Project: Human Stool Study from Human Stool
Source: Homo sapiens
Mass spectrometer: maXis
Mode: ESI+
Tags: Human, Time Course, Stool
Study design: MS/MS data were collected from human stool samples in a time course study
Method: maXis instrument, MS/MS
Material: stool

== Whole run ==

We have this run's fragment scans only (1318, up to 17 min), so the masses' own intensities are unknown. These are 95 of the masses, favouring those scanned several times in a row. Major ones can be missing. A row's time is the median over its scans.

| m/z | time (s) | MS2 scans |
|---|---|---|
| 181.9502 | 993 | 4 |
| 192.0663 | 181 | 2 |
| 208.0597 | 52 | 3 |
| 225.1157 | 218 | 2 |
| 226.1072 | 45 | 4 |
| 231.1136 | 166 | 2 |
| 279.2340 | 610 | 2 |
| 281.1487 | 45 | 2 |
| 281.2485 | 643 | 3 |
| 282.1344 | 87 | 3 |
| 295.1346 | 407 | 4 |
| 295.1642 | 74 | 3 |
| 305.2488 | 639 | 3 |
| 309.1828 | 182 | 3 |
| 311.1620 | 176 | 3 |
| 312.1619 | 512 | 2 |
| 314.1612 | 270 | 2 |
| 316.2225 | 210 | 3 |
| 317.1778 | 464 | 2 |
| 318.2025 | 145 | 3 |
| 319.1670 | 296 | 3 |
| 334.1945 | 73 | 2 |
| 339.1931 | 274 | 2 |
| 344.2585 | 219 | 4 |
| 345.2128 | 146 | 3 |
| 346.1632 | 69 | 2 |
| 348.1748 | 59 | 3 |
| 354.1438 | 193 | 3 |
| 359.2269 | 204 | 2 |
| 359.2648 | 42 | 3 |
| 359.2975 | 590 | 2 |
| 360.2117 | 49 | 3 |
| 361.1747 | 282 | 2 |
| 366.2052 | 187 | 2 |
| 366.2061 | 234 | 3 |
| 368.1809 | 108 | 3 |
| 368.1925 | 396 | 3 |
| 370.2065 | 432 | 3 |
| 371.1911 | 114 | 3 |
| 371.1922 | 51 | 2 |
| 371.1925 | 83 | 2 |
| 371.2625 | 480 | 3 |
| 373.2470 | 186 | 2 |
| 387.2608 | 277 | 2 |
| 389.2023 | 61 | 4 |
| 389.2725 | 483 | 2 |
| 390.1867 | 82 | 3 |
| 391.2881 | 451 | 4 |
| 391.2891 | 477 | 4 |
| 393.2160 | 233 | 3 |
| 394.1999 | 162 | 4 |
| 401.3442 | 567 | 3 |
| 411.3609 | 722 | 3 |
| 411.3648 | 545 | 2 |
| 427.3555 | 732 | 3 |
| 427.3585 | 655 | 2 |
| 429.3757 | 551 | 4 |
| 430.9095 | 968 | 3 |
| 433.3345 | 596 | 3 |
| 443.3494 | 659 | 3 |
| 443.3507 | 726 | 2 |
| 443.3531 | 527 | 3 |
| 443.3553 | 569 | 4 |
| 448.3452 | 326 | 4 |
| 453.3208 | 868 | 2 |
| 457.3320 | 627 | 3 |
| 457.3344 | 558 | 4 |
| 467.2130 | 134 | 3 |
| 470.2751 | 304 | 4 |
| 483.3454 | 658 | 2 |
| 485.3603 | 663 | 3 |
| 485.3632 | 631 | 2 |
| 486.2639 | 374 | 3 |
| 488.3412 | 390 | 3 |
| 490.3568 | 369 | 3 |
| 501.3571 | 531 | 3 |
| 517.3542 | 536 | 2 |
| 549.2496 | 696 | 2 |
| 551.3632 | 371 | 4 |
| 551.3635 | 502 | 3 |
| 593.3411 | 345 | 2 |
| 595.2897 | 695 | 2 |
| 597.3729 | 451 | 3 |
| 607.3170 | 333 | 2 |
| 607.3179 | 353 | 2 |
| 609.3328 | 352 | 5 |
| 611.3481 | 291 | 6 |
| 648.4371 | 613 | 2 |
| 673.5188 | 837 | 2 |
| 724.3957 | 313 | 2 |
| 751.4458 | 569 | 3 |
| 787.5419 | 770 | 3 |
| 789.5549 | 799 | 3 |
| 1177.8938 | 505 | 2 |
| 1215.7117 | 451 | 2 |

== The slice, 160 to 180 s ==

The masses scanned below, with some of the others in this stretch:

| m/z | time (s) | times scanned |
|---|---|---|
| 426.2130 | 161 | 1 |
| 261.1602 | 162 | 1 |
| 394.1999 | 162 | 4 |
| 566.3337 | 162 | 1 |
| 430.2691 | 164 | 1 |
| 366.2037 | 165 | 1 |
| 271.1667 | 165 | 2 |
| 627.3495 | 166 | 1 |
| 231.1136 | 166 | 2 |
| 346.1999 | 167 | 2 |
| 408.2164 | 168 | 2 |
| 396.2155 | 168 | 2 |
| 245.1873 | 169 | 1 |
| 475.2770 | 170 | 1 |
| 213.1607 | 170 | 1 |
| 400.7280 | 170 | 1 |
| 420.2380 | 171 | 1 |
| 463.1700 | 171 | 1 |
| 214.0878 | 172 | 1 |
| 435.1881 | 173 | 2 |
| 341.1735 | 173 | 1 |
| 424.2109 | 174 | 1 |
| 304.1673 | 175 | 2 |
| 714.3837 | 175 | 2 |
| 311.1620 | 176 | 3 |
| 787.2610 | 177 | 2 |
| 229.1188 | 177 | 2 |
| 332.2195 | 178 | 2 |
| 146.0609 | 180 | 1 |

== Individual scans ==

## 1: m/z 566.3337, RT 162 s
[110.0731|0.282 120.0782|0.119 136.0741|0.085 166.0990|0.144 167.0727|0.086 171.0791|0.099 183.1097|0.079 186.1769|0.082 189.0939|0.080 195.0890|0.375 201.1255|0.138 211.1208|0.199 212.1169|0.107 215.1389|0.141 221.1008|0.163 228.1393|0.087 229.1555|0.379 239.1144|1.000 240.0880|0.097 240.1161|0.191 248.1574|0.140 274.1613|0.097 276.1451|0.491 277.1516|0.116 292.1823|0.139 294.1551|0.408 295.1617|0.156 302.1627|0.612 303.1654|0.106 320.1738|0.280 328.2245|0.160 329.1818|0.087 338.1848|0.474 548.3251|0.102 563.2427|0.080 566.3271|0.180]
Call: Ion formula probably C26H44N7O7+. Estimated probability 0.56.
Peak formulas, by exact mass: 120.0782: C3H10N3O2+ | 166.0990: C8H12N3O+ | 183.1097: C4H15N4O4+ | 195.0890: C8H11N4O2+ | 201.1255: C9H17N2O3+ | 211.1208: C9H15N4O2+ | 212.1169: C10H16N2O3+• | 228.1393: C15H18NO+ | 229.1555: C11H21N2O3+ | 248.1574: C19H20+• | 274.1613: C20H20N+ | 277.1516: C10H21N4O5+ | 292.1823: C19H22N3+ | 295.1617: C10H23N4O6+ | 338.1848: C15H24N5O4+ | 566.3271: C26H44N7O7+ (precursor)

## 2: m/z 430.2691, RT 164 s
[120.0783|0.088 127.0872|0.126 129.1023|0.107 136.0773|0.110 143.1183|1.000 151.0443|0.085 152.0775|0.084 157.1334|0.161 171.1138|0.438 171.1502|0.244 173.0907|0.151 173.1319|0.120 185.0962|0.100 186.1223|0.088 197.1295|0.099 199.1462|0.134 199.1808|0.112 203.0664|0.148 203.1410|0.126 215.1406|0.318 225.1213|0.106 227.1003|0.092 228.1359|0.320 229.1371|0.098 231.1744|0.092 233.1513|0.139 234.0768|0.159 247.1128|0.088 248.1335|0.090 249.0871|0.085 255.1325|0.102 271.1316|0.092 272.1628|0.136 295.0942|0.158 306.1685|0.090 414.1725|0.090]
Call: Ion formula probably C19H36N5O6+. Estimated probability 0.53.
Peak formulas, by exact mass: 127.0872: C6H11N2O+ | 129.1023: C6H13N2O+ | 136.0773: C8H10NO+ | 143.1183: C7H15N2O+ | 157.1334: C8H17N2O+ | 171.1138: C8H15N2O2+ | 171.1502: C9H19N2O+ | 185.0962: C13H13O+ | 197.1295: C10H17N2O2+ | 199.1462: C10H19N2O2+ | 199.1808: C11H23N2O+ | 203.0664: C7H11N2O5+ | 203.1410: C9H19N2O3+ | 215.1406: C10H19N2O3+ | 225.1213: C6H17N4O5+ | 227.1003: C5H15N4O6+ | 228.1359: C10H18N3O3+ | 231.1744: C16H23O+ (loss of C3H13N5O5) | 233.1513: C10H21N2O4+ (loss of C9H15N3O2) | 234.0768: C12H12NO4+ | 255.1325: C7H19N4O6+ (loss of C12H17N) | 271.1316: C12H19N2O5+ (loss of C7H17N3O) | 306.1685: C12H24N3O6+ (loss of C7H12N2)

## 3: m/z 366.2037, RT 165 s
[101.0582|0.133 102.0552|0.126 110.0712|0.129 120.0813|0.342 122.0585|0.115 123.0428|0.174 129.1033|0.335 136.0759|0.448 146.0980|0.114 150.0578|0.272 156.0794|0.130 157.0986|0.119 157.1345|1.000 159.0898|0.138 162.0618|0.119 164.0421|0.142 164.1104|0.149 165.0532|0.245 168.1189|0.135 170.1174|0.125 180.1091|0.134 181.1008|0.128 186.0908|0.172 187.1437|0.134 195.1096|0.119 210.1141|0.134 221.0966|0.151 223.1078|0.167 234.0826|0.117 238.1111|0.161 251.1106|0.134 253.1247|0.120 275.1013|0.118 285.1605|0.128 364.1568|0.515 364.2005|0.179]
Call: Ion formula probably C18H28N3O5+. This scan alone may not settle the call. Estimated probability 0.72.
Chance of each structure for C18H27N3O5 [M+H]+: Phe-Ser-Leu, CC(C)CC(NC(=O)C(CO)NC(=O)C(N)Cc1ccccc1)C(=O)O, p=0.10 | Phe-Ser-Ile, CCC(C)C(NC(=O)C(CO)NC(=O)C(N)Cc1ccccc1)C(=O)O, p=0.08 | Phe-Leu-Ser, CC(C)CC(NC(=O)C(N)Cc1ccccc1)C(=O)NC(CO)C(=O)O, p=0.08 | Ser-Phe-Ile, CCC(C)C(NC(=O)C(Cc1ccccc1)NC(=O)C(N)CO)C(=O)O, p=0.04 | Phe-Ile-Ser, CCC(C)C(NC(=O)C(N)Cc1ccccc1)C(=O)NC(CO)C(=O)O, p=0.03 | not listed, p=0.67
Peak formulas, by exact mass: 102.0552: C4H8NO2+ | 110.0712: C5H8N3+ | 120.0813: C8H10N+ | 123.0428: C5H5N3O+• | 129.1033: C6H13N2O+ | 136.0759: C8H10NO+ | 146.0980: C10H12N+ | 157.0986: C7H13N2O2+ | 157.1345: C8H17N2O+ | 165.0532: C7H7N3O2+• | 170.1174: C9H16NO2+ (loss of C9H12N2O3) | 181.1008: C14H13+ | 187.1437: C9H19N2O2+ (loss of C9H9NO3) | 210.1141: C11H16NO3+ (loss of C7H12N2O2) | 221.0966: C16H13O+ | 223.1078: C11H15N2O3+ (loss of C7H13NO2) | 238.1111: C15H14N2O+• | 253.1247: C17H17O2+ | 285.1605: C17H21N2O2+

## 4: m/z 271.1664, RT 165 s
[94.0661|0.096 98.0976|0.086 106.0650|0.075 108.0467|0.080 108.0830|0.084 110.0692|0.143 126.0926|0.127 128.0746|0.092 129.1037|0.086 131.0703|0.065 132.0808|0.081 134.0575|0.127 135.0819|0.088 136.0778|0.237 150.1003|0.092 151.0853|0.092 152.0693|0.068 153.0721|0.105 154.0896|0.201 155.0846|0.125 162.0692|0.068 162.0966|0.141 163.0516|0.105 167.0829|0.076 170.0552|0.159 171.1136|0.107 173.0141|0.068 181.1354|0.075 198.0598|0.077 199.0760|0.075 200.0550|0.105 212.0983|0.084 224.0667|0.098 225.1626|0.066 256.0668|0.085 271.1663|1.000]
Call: Ion formula probably C13H23N2O4+. This scan alone may not settle the call.

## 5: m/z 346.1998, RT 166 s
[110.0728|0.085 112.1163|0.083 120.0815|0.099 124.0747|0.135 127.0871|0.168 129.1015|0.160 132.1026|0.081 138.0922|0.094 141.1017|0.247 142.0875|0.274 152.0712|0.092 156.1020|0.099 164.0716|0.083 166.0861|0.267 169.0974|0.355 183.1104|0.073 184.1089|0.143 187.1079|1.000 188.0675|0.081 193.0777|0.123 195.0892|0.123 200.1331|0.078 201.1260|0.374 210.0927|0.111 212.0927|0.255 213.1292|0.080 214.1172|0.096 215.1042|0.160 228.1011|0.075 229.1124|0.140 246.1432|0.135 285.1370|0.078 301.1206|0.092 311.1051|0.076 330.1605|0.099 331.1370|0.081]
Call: Ion formula probably C15H28N3O6+. Estimated probability 0.80.
Chance of each structure for C15H27N3O6 [M+H]+: Leu-Asp-Val, CC(C)CC(N)C(=O)NC(CC(=O)O)C(=O)NC(C(=O)O)C(C)C, p=0.10 | Asp-Val-Leu, CC(C)CC(NC(=O)C(NC(=O)C(N)CC(=O)O)C(C)C)C(=O)O, p=0.06 | Val-Asp-Ile, CCC(C)C(NC(=O)C(CC(=O)O)NC(=O)C(N)C(C)C)C(=O)O, p=0.06 | not listed, p=0.78
Peak formulas, by exact mass: 120.0815: C8H10N+ | 127.0871: C6H11N2O+ | 132.1026: C6H14NO2+ | 138.0922: C8H12NO+ | 142.0875: C7H12NO2+ | 152.0712: C8H10NO2+ (loss of C7H18N2O4) | 156.1020: C8H14NO2+ (loss of C7H14N2O4) | 164.0716: C9H10NO2+ | 166.0861: C9H12NO2+ (loss of C6H16N2O4) | 169.0974: C8H13N2O2+ (loss of C7H15NO4) | 184.1089: C8H14N3O2+ (loss of C7H14O4) | 187.1079: C8H15N2O3+ (loss of C7H13NO3) | 188.0675: C6H10N3O4+ (loss of C9H18O2) | 195.0892: C10H13NO3+• | 201.1260: C12H15N3+• | 212.0927: C10H14NO4+ (loss of C5H14N2O2) | 215.1042: C9H15N2O4+ (loss of C6H13NO2)

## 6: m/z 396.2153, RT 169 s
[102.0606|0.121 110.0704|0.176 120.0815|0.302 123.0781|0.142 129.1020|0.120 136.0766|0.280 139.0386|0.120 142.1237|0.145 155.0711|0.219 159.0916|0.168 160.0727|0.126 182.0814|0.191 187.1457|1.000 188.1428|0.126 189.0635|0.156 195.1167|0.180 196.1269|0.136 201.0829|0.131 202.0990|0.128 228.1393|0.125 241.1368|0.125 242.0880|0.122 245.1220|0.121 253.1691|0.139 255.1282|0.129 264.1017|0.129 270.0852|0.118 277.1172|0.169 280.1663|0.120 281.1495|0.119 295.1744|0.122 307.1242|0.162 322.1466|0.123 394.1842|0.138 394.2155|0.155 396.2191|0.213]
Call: Ion formula probably C19H30N3O6+. Estimated probability 0.53.
Chance of each structure for C19H29N3O6 [M+H]+: Thr-Ile-Tyr, CCC(C)C(NC(=O)C(N)C(C)O)C(=O)NC(Cc1ccc(O)cc1)C(=O)O, p=0.10 | Leu-Thr-Tyr, CC(C)CC(N)C(=O)NC(C(=O)NC(Cc1ccc(O)cc1)C(=O)O)C(C)O, p=0.05 | Thr-Leu-Tyr, CC(C)CC(NC(=O)C(N)C(C)O)C(=O)NC(Cc1ccc(O)cc1)C(=O)O, p=0.03 | not listed, p=0.82
Peak formulas, by exact mass: 120.0815: C8H10N+ | 129.1020: C6H13N2O+ | 136.0766: C8H10NO+ | 142.1237: C8H16NO+ | 155.0711: C8H11O3+ | 159.0916: C10H11N2+ | 160.0727: C5H10N3O3+ | 182.0814: C9H12NO3+ | 187.1457: C9H19N2O2+ | 195.1167: C15H15+ | 202.0990: C11H12N3O+ (loss of C8H18O5) | 228.1393: C15H18NO+ (loss of C4H12N2O5) | 245.1220: C18H15N+• | 253.1691: C14H23NO3+• | 264.1017: C17H14NO2+ | 270.0852: C11H14N2O6+• | 280.1663: C14H22N3O3+ (loss of C5H8O3) | 281.1495: C14H21N2O4+ (loss of C5H9NO2)

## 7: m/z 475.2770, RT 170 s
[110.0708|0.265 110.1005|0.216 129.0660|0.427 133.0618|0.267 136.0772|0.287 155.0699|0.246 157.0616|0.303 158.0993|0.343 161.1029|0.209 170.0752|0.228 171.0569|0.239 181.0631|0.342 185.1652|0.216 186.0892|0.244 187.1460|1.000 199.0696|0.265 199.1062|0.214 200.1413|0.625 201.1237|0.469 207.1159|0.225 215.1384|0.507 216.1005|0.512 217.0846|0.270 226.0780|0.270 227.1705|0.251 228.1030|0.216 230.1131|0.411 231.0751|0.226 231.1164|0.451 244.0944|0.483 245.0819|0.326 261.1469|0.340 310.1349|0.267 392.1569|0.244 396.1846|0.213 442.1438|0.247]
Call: By mass alone: 136.0772 C8H10NO+, 129.0660 C5H9N2O2+. Often a marker: 136.0772 (tyrosine immonium); isomers are possible.

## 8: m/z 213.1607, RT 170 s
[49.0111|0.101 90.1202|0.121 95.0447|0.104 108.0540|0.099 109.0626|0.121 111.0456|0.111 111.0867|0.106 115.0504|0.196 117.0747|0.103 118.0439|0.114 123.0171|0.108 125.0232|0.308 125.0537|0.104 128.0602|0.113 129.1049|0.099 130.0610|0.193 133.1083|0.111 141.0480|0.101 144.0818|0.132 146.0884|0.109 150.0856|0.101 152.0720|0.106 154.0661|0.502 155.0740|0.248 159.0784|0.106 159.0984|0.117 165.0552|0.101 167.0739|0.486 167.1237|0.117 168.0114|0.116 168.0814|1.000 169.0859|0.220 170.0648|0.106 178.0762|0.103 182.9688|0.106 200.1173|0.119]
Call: By mass alone: 115.0504 C4H7N2O2+.

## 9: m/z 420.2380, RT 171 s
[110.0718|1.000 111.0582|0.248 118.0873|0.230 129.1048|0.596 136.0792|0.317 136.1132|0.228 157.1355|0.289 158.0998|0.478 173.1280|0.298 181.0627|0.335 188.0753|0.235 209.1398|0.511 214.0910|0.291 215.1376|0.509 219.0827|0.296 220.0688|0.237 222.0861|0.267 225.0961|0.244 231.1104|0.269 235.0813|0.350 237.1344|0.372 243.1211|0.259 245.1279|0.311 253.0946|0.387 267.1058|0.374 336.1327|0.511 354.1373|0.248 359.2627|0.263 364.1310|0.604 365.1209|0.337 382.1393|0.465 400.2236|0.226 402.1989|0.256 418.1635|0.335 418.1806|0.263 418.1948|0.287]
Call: By mass alone: 136.1132 C9H14N+, 118.0873 C5H12NO2+.

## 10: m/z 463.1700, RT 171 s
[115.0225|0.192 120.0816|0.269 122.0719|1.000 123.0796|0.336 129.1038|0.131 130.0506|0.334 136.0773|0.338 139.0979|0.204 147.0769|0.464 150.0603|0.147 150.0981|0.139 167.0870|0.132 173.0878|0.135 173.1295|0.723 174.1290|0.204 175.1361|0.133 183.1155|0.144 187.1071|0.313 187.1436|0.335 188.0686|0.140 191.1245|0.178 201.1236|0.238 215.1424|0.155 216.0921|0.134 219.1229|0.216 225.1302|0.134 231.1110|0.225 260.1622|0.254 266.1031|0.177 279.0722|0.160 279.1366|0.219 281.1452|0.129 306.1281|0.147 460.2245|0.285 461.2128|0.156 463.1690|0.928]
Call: By mass alone: 174.1290 C12H16N+, 147.0769 C5H11N2O3+, 139.0979 C6H11N4+, 136.0773 C8H10NO+, 130.0506 C5H8NO3+, 129.1038 C6H13N2O+, 120.0816 C8H10N+. Often a marker: 136.0773 (tyrosine immonium), 120.0816 (phenylalanine immonium); isomers are possible.

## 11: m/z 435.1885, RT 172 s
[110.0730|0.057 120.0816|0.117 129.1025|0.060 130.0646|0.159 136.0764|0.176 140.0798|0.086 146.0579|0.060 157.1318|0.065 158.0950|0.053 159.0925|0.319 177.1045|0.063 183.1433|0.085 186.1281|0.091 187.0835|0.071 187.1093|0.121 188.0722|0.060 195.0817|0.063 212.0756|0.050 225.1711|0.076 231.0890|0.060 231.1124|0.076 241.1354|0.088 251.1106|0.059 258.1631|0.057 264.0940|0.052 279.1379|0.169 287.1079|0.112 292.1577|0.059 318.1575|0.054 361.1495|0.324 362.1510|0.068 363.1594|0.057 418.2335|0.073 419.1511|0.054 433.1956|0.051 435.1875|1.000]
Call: By mass alone: 159.0925 C10H11N2+, 120.0816 C8H10N+. Often a marker: 159.0925 (tryptophan immonium), 120.0816 (phenylalanine immonium); isomers are possible.

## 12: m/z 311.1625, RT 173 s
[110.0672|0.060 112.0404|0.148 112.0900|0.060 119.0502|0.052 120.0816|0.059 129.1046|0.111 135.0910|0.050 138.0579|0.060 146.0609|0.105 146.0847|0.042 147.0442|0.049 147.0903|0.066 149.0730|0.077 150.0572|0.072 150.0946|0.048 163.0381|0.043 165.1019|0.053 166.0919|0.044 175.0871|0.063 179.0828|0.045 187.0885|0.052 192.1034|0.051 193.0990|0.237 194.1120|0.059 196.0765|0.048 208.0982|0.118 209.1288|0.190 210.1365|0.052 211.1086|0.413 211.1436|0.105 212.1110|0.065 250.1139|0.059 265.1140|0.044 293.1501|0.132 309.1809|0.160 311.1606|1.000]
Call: Precursor loses H2O to 293.1501, C6H10O4 to 165.1019. Tentative formulas, best first: C15H23N2O5+ 0.76. Top candidate: [M+H]+ of C15H22N2O5. Assuming C15H23N2O5+: assigned ions: 293.1501 C15H21N2O4+, 211.1086 C10H15N2O3+, 209.1288 C11H17N2O2+, 208.0982 C11H14NO3+, 196.0765 C13H10NO+, 193.0990 C10H13N2O2+, 192.1034 C11H14NO2+, 179.0828 C9H11N2O2+, 175.0871 C10H11N2O+, 165.1019 C9H13N2O+, 147.0442 C9H7O2+, 146.0609 C9H8NO+, 120.0816 C8H10N+, 119.0502 C8H7O+, 112.0404 C5H6NO2+.

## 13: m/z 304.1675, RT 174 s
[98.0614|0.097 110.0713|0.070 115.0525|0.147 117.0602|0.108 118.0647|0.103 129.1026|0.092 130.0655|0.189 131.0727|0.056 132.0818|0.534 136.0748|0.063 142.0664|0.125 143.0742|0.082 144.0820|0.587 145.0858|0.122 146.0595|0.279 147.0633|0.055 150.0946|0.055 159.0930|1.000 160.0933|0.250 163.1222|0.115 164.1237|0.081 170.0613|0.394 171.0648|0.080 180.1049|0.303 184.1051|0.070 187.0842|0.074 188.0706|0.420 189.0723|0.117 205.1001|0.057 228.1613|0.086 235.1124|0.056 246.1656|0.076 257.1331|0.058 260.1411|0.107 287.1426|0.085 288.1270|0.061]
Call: [M+H]+ of C16H21N3O3; a weak lead is tryptophylvaline, CC(C)C(NC(=O)C(N)Cc1c[nH]c2ccccc12)C(=O)O or something close to it. Estimated probability 0.68. Likely class: Carboxylic acids and derivatives.
Peak formulas, by exact mass: 98.0614: C5H8NO+ | 110.0713: C5H8N3+ (loss of C11H14O3) | 118.0647: C8H8N+ (loss of C8H14N2O3) | 129.1026: C6H13N2O+ (loss of C10H9NO2) | 130.0655: C9H8N+ (loss of C7H14N2O3) | 132.0818: C9H10N+ (loss of C7H12N2O3) | 142.0664: C10H8N+ (loss of C6H14N2O3) | 144.0820: C10H10N+ (loss of C6H12N2O3) | 159.0930: C10H11N2+ (loss of C6H11NO3) | 170.0613: C11H8NO+ (loss of C5H14N2O2) | 188.0706: C11H10NO2+ (loss of C5H12N2O) | 260.1411: C14H18N3O2+ (loss of C2H4O)

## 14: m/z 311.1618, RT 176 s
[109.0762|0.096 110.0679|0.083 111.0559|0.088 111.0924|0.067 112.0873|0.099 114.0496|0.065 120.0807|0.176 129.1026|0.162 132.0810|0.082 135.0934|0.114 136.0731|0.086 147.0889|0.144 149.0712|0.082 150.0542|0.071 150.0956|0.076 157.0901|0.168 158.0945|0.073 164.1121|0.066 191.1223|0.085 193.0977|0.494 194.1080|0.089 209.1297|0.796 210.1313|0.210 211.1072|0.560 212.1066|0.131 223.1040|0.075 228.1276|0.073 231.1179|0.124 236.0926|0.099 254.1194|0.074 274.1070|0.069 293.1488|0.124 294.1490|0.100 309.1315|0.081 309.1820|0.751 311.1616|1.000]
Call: By mass alone: 132.0810 C9H10N+, 120.0807 C8H10N+, 111.0924 C6H11N2+, 111.0559 C5H7N2O+, 109.0762 C6H9N2+. Often a marker: 120.0807 (phenylalanine immonium); isomers are possible.

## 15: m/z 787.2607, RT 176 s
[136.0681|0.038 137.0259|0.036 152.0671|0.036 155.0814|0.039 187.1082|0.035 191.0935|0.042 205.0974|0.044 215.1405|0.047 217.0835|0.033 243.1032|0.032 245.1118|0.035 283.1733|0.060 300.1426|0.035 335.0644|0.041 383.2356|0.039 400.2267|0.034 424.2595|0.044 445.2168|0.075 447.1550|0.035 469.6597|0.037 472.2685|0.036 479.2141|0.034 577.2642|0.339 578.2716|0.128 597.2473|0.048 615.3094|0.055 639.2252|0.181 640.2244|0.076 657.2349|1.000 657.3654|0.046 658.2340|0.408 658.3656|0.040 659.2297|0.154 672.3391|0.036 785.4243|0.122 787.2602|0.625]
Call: Ion formula probably C31H44N6O16P+. Estimated probability 0.86. Likely class: Organooxygen compounds.
Peak formulas, by exact mass: 191.0935: C9H11N4O+ | 215.1405: C10H19N2O3+ | 283.1733: C8H23N6O5+ | 787.2602: C31H44N6O16P+ (precursor)

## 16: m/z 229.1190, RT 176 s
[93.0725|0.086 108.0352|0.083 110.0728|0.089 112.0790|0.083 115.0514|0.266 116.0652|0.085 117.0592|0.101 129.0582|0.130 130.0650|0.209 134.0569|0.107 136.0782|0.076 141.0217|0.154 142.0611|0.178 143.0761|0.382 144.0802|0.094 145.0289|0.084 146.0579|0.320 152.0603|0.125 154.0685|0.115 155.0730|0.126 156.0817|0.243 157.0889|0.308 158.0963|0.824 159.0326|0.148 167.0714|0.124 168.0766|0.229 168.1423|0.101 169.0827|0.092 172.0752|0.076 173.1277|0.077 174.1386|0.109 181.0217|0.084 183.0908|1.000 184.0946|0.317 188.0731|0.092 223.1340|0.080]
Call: By mass alone: 158.0963 C11H12N+.

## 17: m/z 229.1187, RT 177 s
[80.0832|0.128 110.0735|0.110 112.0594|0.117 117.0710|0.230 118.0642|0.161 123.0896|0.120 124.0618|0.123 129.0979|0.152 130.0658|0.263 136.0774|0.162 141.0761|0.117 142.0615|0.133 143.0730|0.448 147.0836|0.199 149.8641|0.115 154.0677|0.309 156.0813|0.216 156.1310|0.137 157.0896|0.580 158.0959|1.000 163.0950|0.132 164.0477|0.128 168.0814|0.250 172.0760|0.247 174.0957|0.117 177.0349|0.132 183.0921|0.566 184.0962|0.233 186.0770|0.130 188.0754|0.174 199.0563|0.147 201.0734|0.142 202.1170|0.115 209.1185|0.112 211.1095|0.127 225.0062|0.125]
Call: Unassigned.

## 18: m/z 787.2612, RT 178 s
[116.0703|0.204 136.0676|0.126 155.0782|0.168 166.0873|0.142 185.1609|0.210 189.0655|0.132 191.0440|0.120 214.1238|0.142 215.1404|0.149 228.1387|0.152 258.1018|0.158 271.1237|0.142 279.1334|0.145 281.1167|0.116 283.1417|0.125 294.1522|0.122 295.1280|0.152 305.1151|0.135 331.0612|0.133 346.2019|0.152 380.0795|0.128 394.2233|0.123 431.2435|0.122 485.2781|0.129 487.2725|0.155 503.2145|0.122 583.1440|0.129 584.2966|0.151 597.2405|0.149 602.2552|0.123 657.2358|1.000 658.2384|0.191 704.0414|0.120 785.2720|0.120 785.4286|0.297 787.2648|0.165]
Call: Ion formula probably C31H44N6O16P+. Estimated probability 0.84. Likely class: Organooxygen compounds. This scan alone may not settle the call.
Peak formulas, by exact mass: 116.0703: C5H10NO2+ | 166.0873: C9H12NO2+ | 215.1404: C10H19N2O3+ | 258.1018: C10H17N3O3P+ | 271.1237: C19H15N2+ | 787.2648: C31H44N6O16P+ (precursor)

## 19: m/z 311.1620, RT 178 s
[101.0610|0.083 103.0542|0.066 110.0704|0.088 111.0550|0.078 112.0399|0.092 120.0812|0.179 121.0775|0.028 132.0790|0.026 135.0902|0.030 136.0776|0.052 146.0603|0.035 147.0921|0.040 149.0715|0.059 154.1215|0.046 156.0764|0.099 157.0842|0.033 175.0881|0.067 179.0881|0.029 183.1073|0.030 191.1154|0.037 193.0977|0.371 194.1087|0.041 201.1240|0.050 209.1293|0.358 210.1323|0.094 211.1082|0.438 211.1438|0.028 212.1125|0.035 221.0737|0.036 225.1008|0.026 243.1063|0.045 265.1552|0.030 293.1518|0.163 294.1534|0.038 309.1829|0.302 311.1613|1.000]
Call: Precursor loses H2O to 293.1518. Tentative formulas, best first: C15H23N2O5+ 0.87. Top candidate: [M+H]+ of C15H22N2O5. Assuming C15H23N2O5+: peaks explained: 293.1518 C15H21N2O4+, 265.1552 C14H21N2O3+, 211.1438 C11H19N2O2+, 211.1082 C10H15N2O3+, 209.1293 C11H17N2O2+, 201.1240 C9H17N2O3+, 193.0977 C10H13N2O2+, 175.0881 C10H11N2O+, 149.0715 C8H9N2O+, 147.0921 C9H11N2+, 146.0603 C9H8NO+, 121.0775 C7H9N2+, 120.0812 C8H10N+, 112.0399 C5H6NO2+, 111.0550 C5H7N2O+, 103.0542 C8H7+, 101.0610 C5H9O2+.

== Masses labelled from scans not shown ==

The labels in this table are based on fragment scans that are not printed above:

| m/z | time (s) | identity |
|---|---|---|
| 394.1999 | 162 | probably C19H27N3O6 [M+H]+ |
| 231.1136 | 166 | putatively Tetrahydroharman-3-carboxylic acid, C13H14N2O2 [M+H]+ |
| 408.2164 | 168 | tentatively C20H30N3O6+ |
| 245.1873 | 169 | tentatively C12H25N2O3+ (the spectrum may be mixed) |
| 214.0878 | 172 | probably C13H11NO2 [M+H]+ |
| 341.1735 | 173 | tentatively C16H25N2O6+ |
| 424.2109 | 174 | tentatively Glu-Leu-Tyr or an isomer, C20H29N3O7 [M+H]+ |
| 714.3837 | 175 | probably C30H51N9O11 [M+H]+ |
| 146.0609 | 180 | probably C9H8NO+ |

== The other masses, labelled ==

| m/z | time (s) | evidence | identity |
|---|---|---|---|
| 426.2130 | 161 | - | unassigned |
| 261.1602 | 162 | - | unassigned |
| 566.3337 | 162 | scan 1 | tentatively C26H44N7O7+ |
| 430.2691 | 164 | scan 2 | tentatively C19H36N5O6+ |
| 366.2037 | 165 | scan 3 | tentatively C18H28N3O5+ |
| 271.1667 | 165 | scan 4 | tentatively C13H23N2O4+ |
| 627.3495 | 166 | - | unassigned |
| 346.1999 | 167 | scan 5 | tentatively C15H28N3O6+ |
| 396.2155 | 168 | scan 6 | tentatively C19H30N3O6+ |
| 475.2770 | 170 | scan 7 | unassigned |
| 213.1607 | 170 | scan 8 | unassigned |
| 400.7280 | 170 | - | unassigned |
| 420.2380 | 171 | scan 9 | unassigned |
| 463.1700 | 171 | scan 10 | unassigned |
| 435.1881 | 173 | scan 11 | unassigned |
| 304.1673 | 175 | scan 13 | tentatively tryptophylvaline or an isomer, C16H21N3O3 [M+H]+ |
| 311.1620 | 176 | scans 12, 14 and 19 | unassigned |
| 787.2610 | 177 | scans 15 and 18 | tentatively C31H44N6O16P+ |
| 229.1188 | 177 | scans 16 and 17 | unassigned |
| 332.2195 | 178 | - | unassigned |